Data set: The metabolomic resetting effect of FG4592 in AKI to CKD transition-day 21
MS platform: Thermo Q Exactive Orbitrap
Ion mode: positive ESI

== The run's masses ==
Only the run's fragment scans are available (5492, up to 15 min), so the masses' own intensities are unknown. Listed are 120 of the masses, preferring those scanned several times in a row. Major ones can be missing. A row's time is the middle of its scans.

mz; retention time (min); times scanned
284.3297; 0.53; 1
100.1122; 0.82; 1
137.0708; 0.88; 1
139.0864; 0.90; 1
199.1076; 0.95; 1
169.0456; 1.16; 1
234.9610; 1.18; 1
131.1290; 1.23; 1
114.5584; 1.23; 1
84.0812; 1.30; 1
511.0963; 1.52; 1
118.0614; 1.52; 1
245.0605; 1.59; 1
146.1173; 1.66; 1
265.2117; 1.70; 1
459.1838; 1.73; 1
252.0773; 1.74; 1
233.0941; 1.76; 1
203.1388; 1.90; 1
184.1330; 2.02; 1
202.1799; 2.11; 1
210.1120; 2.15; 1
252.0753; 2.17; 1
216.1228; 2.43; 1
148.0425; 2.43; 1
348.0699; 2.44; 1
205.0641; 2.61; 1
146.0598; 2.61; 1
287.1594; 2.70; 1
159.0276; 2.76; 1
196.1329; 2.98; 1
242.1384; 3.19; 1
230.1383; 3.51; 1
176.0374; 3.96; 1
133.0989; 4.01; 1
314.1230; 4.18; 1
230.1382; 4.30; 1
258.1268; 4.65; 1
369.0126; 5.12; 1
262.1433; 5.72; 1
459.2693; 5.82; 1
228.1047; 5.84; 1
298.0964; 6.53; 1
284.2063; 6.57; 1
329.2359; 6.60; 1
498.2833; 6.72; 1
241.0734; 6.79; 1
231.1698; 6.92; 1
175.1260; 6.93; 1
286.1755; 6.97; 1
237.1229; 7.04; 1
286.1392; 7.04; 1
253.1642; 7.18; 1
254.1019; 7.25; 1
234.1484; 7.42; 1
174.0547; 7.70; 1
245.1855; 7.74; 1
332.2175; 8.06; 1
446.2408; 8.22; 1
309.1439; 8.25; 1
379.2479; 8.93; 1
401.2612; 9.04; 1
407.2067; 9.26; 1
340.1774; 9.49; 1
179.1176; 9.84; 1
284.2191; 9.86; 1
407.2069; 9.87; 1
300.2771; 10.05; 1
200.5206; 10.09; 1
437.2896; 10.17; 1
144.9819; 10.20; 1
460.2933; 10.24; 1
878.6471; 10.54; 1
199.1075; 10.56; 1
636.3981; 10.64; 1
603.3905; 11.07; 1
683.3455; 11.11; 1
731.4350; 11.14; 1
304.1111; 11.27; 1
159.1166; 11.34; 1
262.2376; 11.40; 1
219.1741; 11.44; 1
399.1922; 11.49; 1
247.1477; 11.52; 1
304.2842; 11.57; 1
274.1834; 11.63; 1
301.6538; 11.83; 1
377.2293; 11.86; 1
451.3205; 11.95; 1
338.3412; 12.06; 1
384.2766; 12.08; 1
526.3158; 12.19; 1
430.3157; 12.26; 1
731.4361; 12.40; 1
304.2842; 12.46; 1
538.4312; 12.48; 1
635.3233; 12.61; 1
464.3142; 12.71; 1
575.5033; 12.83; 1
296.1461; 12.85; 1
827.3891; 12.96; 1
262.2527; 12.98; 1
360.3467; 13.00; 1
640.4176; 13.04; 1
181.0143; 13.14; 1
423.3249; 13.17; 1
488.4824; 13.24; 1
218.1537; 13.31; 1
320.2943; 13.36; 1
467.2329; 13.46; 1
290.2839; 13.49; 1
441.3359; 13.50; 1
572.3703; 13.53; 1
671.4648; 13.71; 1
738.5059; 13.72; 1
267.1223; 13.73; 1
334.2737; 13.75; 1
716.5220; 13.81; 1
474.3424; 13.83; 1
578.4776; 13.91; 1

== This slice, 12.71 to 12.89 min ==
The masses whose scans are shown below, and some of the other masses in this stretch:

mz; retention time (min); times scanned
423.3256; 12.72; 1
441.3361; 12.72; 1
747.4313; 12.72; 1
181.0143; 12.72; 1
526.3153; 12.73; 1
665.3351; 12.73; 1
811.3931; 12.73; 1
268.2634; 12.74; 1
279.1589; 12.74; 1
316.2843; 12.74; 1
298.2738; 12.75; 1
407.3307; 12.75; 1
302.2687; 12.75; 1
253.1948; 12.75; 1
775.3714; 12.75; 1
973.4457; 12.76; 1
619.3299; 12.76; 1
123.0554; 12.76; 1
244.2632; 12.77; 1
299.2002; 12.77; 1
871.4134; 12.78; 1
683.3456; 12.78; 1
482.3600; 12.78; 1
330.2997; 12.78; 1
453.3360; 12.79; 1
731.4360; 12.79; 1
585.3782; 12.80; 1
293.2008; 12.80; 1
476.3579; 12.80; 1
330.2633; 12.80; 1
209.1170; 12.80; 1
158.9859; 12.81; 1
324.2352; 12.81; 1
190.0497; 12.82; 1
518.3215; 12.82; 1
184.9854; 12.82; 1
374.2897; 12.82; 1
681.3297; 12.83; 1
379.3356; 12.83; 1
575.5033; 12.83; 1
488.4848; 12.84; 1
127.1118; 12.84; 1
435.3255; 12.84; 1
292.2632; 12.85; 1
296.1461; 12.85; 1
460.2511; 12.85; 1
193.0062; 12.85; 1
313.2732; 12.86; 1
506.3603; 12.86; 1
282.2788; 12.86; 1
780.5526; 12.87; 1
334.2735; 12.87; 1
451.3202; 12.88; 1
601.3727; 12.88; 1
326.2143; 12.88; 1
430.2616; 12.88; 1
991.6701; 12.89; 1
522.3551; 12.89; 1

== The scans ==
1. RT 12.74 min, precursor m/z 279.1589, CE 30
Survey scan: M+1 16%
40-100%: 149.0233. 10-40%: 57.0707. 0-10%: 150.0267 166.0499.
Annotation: Tentatively Dibutyl phthalate, CCCCOC(=O)c1ccccc1C(=O)OCCCC or a related isomer (C16H22O4, [M+H]+). Class: Benzene and substituted derivatives.
Peaks: 57.0707 C4H9+; 149.0233 C8H5O3+

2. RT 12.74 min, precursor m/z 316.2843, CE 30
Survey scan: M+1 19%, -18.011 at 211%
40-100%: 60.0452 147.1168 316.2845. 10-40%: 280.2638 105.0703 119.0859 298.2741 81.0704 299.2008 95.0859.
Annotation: Likely formula C18H37NO3 ([M+H]+, ion C18H38NO3+).
Peaks: 60.0452 C2H6NO+; 81.0704 C6H9+; 95.0859 C7H11+; 105.0703 C8H9+; 119.0859 C9H11+; 147.1168 C11H15+; 280.2638 C18H34NO+ (2 H2O lost); 298.2741 C18H36NO2+ (H2O lost); 316.2845 C18H38NO3+ precursor

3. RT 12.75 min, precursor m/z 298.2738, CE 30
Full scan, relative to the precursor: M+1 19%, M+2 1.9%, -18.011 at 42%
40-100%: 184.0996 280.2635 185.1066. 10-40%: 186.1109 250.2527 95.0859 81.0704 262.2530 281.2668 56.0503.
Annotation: Ion formula C18H36NO2+; adduct and structure open. Some main peaks are unassigned, so the spectrum may be mixed.

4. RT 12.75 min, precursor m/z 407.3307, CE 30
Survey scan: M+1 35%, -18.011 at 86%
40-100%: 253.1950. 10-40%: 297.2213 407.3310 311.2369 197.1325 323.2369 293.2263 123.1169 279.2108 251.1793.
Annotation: Ion formula C29H43O+; adduct and structure open.
Peaks: 123.1169 C9H15+; 197.1325 C15H17+; 251.1793 C19H23+; 253.1950 C19H25+; 279.2108 C21H27+; 293.2263 C22H29+; 297.2213 C21H29O+; 311.2369 C22H31O+ (C7H12 lost); 323.2369 C23H31O+ (C6H12 lost); 407.3310 C29H43O+ precursor

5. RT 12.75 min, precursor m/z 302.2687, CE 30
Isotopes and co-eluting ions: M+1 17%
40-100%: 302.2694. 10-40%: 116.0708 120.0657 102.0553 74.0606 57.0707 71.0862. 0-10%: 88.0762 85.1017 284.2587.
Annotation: Likely formula C17H35NO3 ([M+H]+, ion C17H36NO3+).
Peaks: 57.0707 C4H9+; 71.0862 C5H11+; 74.0606 C3H8NO+; 85.1017 C6H13+; 88.0762 C4H10NO+; 102.0553 C4H8NO2+; 116.0708 C5H10NO2+; 120.0657 C4H10NO3+; 284.2587 C17H34NO2+ (H2O lost); 302.2694 C17H36NO3+ precursor

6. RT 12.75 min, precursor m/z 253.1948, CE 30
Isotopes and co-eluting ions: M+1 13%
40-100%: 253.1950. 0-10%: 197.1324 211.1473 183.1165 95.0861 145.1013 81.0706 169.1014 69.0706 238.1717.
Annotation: Ion formula C19H25+; adduct and structure open.
Peaks: 69.0706 C5H9+; 81.0706 C6H9+; 95.0861 C7H11+; 145.1013 C11H13+; 169.1014 C13H13+ (C6H12 lost); 183.1165 C14H15+ (C5H10 lost); 197.1324 C15H17+ (C4H8 lost); 238.1717 C18H22+•; 253.1950 C19H25+ precursor

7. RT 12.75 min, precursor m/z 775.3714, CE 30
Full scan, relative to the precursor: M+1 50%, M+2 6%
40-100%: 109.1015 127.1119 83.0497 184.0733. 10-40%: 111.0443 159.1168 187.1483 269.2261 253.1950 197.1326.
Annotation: Fragments with one fitting formula: 159.1168 C12H15+, 127.1119 C8H15O+, 111.0443 C6H7O2+, 109.1015 C8H13+, 83.0497 C5H7O+.

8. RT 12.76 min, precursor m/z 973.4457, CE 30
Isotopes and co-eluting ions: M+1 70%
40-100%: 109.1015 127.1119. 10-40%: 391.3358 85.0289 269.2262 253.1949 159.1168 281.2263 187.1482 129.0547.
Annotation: Fragments with one fitting formula: 159.1168 C12H15+, 129.0547 C6H9O3+, 127.1119 C8H15O+, 109.1015 C8H13+, 85.0289 C4H5O2+.

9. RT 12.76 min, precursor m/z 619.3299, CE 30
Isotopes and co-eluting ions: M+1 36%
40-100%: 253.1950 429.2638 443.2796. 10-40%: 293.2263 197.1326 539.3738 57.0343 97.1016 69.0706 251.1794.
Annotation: Candidate ion formulas, none certain: C34H51O8S+ 0.43. Losses from the precursor: SO3 to 539.3738. Fragments with one fitting formula: 97.1016 C7H13+, 69.0706 C5H9+.

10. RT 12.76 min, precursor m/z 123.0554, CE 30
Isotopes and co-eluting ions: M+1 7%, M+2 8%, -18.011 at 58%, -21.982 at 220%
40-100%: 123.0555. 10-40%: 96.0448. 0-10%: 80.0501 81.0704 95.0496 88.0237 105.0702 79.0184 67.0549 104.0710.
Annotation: [M+H]+ of C6H6N2O; probably Nicotinamide, NC(=O)c1cccnc1 or a near isomer.

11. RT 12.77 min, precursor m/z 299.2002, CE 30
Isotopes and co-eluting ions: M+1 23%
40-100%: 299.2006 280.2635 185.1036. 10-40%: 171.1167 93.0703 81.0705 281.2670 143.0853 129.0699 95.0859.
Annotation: Ion formula C20H27O2+; adduct and structure open.
Peaks: 81.0705 C6H9+; 93.0703 C7H9+; 95.0859 C7H11+; 129.0699 C10H9+; 143.0853 C11H11+; 171.1167 C13H15+; 299.2006 C20H27O2+ precursor

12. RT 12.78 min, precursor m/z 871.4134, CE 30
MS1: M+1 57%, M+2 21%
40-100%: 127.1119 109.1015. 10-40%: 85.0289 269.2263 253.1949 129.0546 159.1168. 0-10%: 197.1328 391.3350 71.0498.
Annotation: Fragments with one fitting formula: 159.1168 C12H15+, 129.0546 C6H9O3+, 127.1119 C8H15O+, 109.1015 C8H13+, 85.0289 C4H5O2+, 71.0498 C4H7O+.

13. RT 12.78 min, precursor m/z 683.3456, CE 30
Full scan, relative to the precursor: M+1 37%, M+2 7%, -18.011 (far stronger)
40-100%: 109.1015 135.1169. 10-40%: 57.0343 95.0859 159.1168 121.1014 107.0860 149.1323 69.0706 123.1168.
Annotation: Fragments with one fitting formula: 159.1168 C12H15+, 149.1323 C11H17+, 135.1169 C10H15+, 123.1168 C9H15+, 121.1014 C9H13+, 109.1015 C8H13+, 107.0860 C8H11+, 95.0859 C7H11+, 69.0706 C5H9+.

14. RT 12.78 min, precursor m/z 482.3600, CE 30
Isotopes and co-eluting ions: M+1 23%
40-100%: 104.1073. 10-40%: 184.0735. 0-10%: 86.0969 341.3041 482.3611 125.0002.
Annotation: Lipid LPC O-16:0 (C24H52NO6P, [M+H]+), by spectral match. Compound class: ether lysophosphatidylcholine.
Peaks: 86.0969 C5H12N+; 104.1073 C5H14NO+; 125.0002 C2H6O4P+; 184.0735 C5H15NO4P+; 482.3611 C24H53NO6P+ precursor

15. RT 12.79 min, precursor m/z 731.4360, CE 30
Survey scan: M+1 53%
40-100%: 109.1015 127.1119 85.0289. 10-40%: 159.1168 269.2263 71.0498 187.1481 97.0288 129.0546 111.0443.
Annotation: Ion formula probably C41H63O11+.
Peaks: 71.0498 C4H7O+; 85.0289 C4H5O2+; 97.0288 C5H5O2+; 109.1015 C8H13+; 111.0443 C6H7O2+; 127.1119 C8H15O+; 129.0546 C6H9O3+; 159.1168 C12H15+; 187.1481 C14H19+; 269.2263 C20H29+

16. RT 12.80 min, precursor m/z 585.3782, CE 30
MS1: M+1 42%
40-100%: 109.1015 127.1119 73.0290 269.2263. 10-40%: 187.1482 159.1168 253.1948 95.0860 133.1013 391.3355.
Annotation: Ion formula probably C35H53O7+.
Peaks: 73.0290 C3H5O2+; 95.0860 C7H11+; 109.1015 C8H13+; 127.1119 C8H15O+; 133.1013 C10H13+; 159.1168 C12H15+; 187.1482 C14H19+; 253.1948 C19H25+; 269.2263 C20H29+; 391.3355 C29H43+

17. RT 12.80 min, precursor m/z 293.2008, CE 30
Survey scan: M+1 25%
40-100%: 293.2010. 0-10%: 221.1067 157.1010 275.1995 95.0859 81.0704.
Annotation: Ion formula C20H25N2+; adduct and structure open.

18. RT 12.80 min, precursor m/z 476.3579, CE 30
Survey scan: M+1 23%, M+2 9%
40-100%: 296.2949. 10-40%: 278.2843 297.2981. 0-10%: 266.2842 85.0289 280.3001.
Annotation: Ion formula probably C25H50NO7+.
Peaks: 266.2842 C18H36N+; 278.2843 C19H36N+; 296.2949 C19H38NO+

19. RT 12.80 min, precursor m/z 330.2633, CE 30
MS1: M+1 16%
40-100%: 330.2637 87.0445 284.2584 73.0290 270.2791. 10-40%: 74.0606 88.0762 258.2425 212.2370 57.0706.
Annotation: Likely formula C18H35NO4 ([M+H]+, ion C18H36NO4+).
Peaks: 57.0706 C4H9+; 73.0290 C3H5O2+; 74.0606 C3H8NO+; 87.0445 C4H7O2+; 88.0762 C4H10NO+; 212.2370 C14H30N+; 258.2425 C15H32NO2+ (C3H4O2 lost); 284.2584 C17H34NO2+ (CH2O2 lost); 330.2637 C18H36NO4+ precursor

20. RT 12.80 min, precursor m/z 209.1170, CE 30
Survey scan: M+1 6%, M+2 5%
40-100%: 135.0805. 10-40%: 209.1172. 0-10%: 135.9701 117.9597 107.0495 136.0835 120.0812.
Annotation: Ion formula C12H17O3+; adduct and structure open. A better scan would help confirm this.
Peaks: 107.0495 C7H7O+; 135.0805 C9H11O+ (C3H6O2 lost); 209.1172 C12H17O3+ precursor

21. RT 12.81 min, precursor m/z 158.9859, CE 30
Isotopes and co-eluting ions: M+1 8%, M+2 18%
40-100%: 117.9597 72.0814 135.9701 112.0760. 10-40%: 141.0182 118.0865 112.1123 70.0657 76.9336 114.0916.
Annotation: Unassigned.

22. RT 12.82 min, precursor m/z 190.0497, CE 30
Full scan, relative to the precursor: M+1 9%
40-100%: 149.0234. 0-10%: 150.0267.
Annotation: Ion formula probably C10H8NO3+.
Peaks: 149.0234 C8H5O3+ (C2H3N lost)

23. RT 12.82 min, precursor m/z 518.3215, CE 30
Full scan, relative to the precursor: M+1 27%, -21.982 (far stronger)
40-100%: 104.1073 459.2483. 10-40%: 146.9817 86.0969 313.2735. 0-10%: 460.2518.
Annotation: C24H50NO7P, seen as [M+Na]+: LPC 16:0. Belongs to lysophosphatidylcholine.
Peaks: 86.0969 C5H12N+; 104.1073 C5H14NO+; 146.9817 C2H5NaO4P+; 313.2735 C19H37O3+; 459.2483 C21H41NaO7P+ (C3H9N lost)

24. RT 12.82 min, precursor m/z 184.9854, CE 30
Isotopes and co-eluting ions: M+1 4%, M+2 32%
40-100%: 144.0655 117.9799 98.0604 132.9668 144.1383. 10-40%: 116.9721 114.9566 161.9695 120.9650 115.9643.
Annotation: Reads as inorganic or metal-containing ion.

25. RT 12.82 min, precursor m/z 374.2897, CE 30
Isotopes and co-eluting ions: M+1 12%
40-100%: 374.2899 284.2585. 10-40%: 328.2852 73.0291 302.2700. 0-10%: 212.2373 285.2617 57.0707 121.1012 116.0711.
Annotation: Ion formula probably C20H40NO5+.
Peaks: 57.0707 C4H9+; 73.0291 C3H5O2+; 116.0711 C5H10NO2+; 121.1012 C9H13+; 212.2373 C14H30N+; 284.2585 C17H34NO2+ (C3H6O3 lost); 302.2700 C17H36NO3+ (C3H4O2 lost); 328.2852 C19H38NO3+ (CH2O2 lost); 374.2899 C20H40NO5+ precursor

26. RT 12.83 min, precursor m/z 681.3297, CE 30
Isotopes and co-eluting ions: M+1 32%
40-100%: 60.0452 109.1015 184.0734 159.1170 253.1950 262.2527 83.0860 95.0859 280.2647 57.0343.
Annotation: Fragments with one fitting formula: 159.1170 C12H15+, 109.1015 C8H13+, 95.0859 C7H11+, 83.0860 C6H11+.

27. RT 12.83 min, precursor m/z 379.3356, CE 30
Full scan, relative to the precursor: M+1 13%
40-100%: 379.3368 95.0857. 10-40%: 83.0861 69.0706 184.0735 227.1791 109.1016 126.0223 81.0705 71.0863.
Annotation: Fragments with one fitting formula: 109.1016 C8H13+, 95.0857 C7H11+, 83.0861 C6H11+, 81.0705 C6H9+, 71.0863 C5H11+, 69.0706 C5H9+.

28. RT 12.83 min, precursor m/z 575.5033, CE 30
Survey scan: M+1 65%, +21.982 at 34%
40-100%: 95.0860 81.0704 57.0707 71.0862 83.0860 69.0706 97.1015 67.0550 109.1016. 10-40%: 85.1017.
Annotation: Likely formula C37H68O5 ([M+H-H2O]+, ion C37H67O4+). Class: Glycerolipids.
Peaks: 57.0707 C4H9+; 67.0550 C5H7+; 69.0706 C5H9+; 71.0862 C5H11+; 81.0704 C6H9+; 83.0860 C6H11+; 85.1017 C6H13+; 95.0860 C7H11+; 97.1015 C7H13+; 109.1016 C8H13+

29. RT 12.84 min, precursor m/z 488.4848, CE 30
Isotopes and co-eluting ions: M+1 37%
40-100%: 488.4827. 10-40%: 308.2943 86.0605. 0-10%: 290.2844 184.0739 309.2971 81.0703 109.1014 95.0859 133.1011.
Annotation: Fragments with one fitting formula: 133.1011 C10H13+, 109.1014 C8H13+, 95.0859 C7H11+, 86.0605 C4H8NO+, 81.0703 C6H9+.

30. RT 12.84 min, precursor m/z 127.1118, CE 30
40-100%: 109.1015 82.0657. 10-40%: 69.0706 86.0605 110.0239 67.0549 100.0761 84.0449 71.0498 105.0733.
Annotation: Losses from the precursor: H2O to 109.1015. Fragments with one fitting formula: 109.1015 C8H13+, 82.0657 C5H8N+, 71.0498 C4H7O+, 69.0706 C5H9+, 67.0549 C5H7+. The spectrum may be mixed.

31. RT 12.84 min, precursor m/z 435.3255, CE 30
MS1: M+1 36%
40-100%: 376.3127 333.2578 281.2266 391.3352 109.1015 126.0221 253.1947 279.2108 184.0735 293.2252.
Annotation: Candidate ion formulas, none certain: C30H43O2+ 0.73. Assuming C30H43O2+: fragment formulas: 333.2578 C25H33+, 281.2266 C21H29+, 279.2108 C21H27+, 109.1015 C8H13+.

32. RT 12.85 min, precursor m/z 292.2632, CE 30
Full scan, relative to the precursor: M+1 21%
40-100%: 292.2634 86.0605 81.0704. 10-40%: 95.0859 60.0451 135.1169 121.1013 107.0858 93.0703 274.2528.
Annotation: Ion formula C19H34NO+; adduct and structure open.
Peaks: 60.0451 C2H6NO+; 81.0704 C6H9+; 86.0605 C4H8NO+; 93.0703 C7H9+; 95.0859 C7H11+; 107.0858 C8H11+; 121.1013 C9H13+; 135.1169 C10H15+; 274.2528 C19H32N+ (H2O lost); 292.2634 C19H34NO+ precursor

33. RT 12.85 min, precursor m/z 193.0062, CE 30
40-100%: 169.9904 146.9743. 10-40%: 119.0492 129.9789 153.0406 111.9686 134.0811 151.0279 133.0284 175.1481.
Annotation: Reads as metal adduct ion. The spectrum may be mixed.

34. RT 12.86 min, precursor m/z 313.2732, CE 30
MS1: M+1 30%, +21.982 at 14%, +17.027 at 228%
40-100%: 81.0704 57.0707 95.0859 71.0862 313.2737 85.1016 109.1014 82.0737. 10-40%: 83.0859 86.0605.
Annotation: Ion formula C19H37O3+; adduct and structure open. Class: Glycerolipids.
Peaks: 57.0707 C4H9+; 71.0862 C5H11+; 81.0704 C6H9+; 83.0859 C6H11+; 85.1016 C6H13+; 95.0859 C7H11+; 109.1014 C8H13+; 313.2737 C19H37O3+ precursor

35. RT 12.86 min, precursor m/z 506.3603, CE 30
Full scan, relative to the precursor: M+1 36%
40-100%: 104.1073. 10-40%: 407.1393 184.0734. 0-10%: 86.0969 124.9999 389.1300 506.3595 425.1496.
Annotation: Likely the lipid LPC O-18:2 (C26H52NO6P, [M+H]+).
Peaks: 86.0969 C5H12N+; 104.1073 C5H14NO+; 124.9999 C2H6O4P+; 184.0734 C5H15NO4P+; 506.3595 C26H53NO6P+ precursor

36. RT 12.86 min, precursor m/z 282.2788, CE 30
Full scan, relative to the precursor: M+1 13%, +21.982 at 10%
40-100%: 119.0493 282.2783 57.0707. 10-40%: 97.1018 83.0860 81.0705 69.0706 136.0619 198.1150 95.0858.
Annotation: Ion formula C18H36NO+; adduct and structure open.
Peaks: 57.0707 C4H9+; 69.0706 C5H9+; 81.0705 C6H9+; 83.0860 C6H11+; 95.0858 C7H11+; 97.1018 C7H13+; 282.2783 C18H36NO+ precursor

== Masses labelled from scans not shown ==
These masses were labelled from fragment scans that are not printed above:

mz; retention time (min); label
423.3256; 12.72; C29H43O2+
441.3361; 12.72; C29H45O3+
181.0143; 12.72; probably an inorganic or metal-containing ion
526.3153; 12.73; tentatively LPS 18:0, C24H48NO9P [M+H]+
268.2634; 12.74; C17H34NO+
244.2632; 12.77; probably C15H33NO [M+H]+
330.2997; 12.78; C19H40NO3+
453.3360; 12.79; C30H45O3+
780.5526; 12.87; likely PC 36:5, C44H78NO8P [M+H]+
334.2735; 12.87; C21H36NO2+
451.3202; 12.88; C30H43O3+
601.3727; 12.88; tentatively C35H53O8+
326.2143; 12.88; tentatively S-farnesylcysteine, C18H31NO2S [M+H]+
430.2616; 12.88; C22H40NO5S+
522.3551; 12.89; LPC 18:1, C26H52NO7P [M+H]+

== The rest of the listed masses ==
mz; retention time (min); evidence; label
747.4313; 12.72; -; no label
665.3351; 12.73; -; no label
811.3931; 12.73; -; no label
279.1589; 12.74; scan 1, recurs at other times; tentatively Dibutyl phthalate or an isomer, C16H22O4 [M+H]+, usually a lab contaminant (perhaps background, or a peak's tail)
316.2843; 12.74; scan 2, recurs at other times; probably C18H37NO3 [M+H]+ (perhaps background, or a peak's tail)
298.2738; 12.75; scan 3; probably C18H36NO2+ (the spectrum may be mixed)
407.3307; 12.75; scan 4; C29H43O+
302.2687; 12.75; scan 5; probably C17H35NO3 [M+H]+
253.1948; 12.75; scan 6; C19H25+
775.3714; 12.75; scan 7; no label
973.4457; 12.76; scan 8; no label
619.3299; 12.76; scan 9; no label
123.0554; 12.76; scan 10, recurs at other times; likely Nicotinamide or an isomer, C6H6N2O [M+H]+ (perhaps background, or a peak's tail)
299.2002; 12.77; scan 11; C20H27O2+
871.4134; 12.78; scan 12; no label
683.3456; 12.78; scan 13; no label
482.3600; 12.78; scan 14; putatively LPC O-16:0, C24H52NO6P [M+H]+
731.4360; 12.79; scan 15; tentatively C41H63O11+
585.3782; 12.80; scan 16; tentatively C35H53O7+
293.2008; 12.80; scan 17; probably C20H25N2+
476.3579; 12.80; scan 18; tentatively C25H50NO7+
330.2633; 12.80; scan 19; probably C18H35NO4 [M+H]+
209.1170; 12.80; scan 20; probably C12H17O3+
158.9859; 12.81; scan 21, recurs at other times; no label (perhaps background, or a peak's tail)
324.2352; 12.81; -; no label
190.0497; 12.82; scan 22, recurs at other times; tentatively C10H8NO3+ (perhaps background, or a peak's tail)
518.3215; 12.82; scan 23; putatively LPC 16:0, C24H50NO7P [M+Na]+
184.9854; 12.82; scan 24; probably an inorganic or metal-containing ion
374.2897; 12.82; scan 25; tentatively C20H40NO5+
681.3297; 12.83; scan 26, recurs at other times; no label (perhaps background, or a peak's tail)
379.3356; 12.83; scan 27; no label
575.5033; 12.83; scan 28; probably C37H68O5 [M+H-H2O]+
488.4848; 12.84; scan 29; no label
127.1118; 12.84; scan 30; no label
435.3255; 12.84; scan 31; no label
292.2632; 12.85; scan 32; C19H34NO+
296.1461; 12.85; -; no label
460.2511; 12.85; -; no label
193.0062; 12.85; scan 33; probably a metal adduct ion
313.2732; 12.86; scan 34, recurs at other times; C19H37O3+ (perhaps background, or a peak's tail)
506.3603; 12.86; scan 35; likely LPC O-18:2, C26H52NO6P [M+H]+
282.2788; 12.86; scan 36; C18H36NO+
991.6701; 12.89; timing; probably [2M+H]+ of the molecule that gives 518.3215 (putatively LPC 16:0)

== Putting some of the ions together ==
- At 12.82 min, 2 masses probably come from one molecule, putatively LPC 16:0 (C24H50NO7P): 518.3215 [M+Na]+ and 991.6701 [2M+H]+.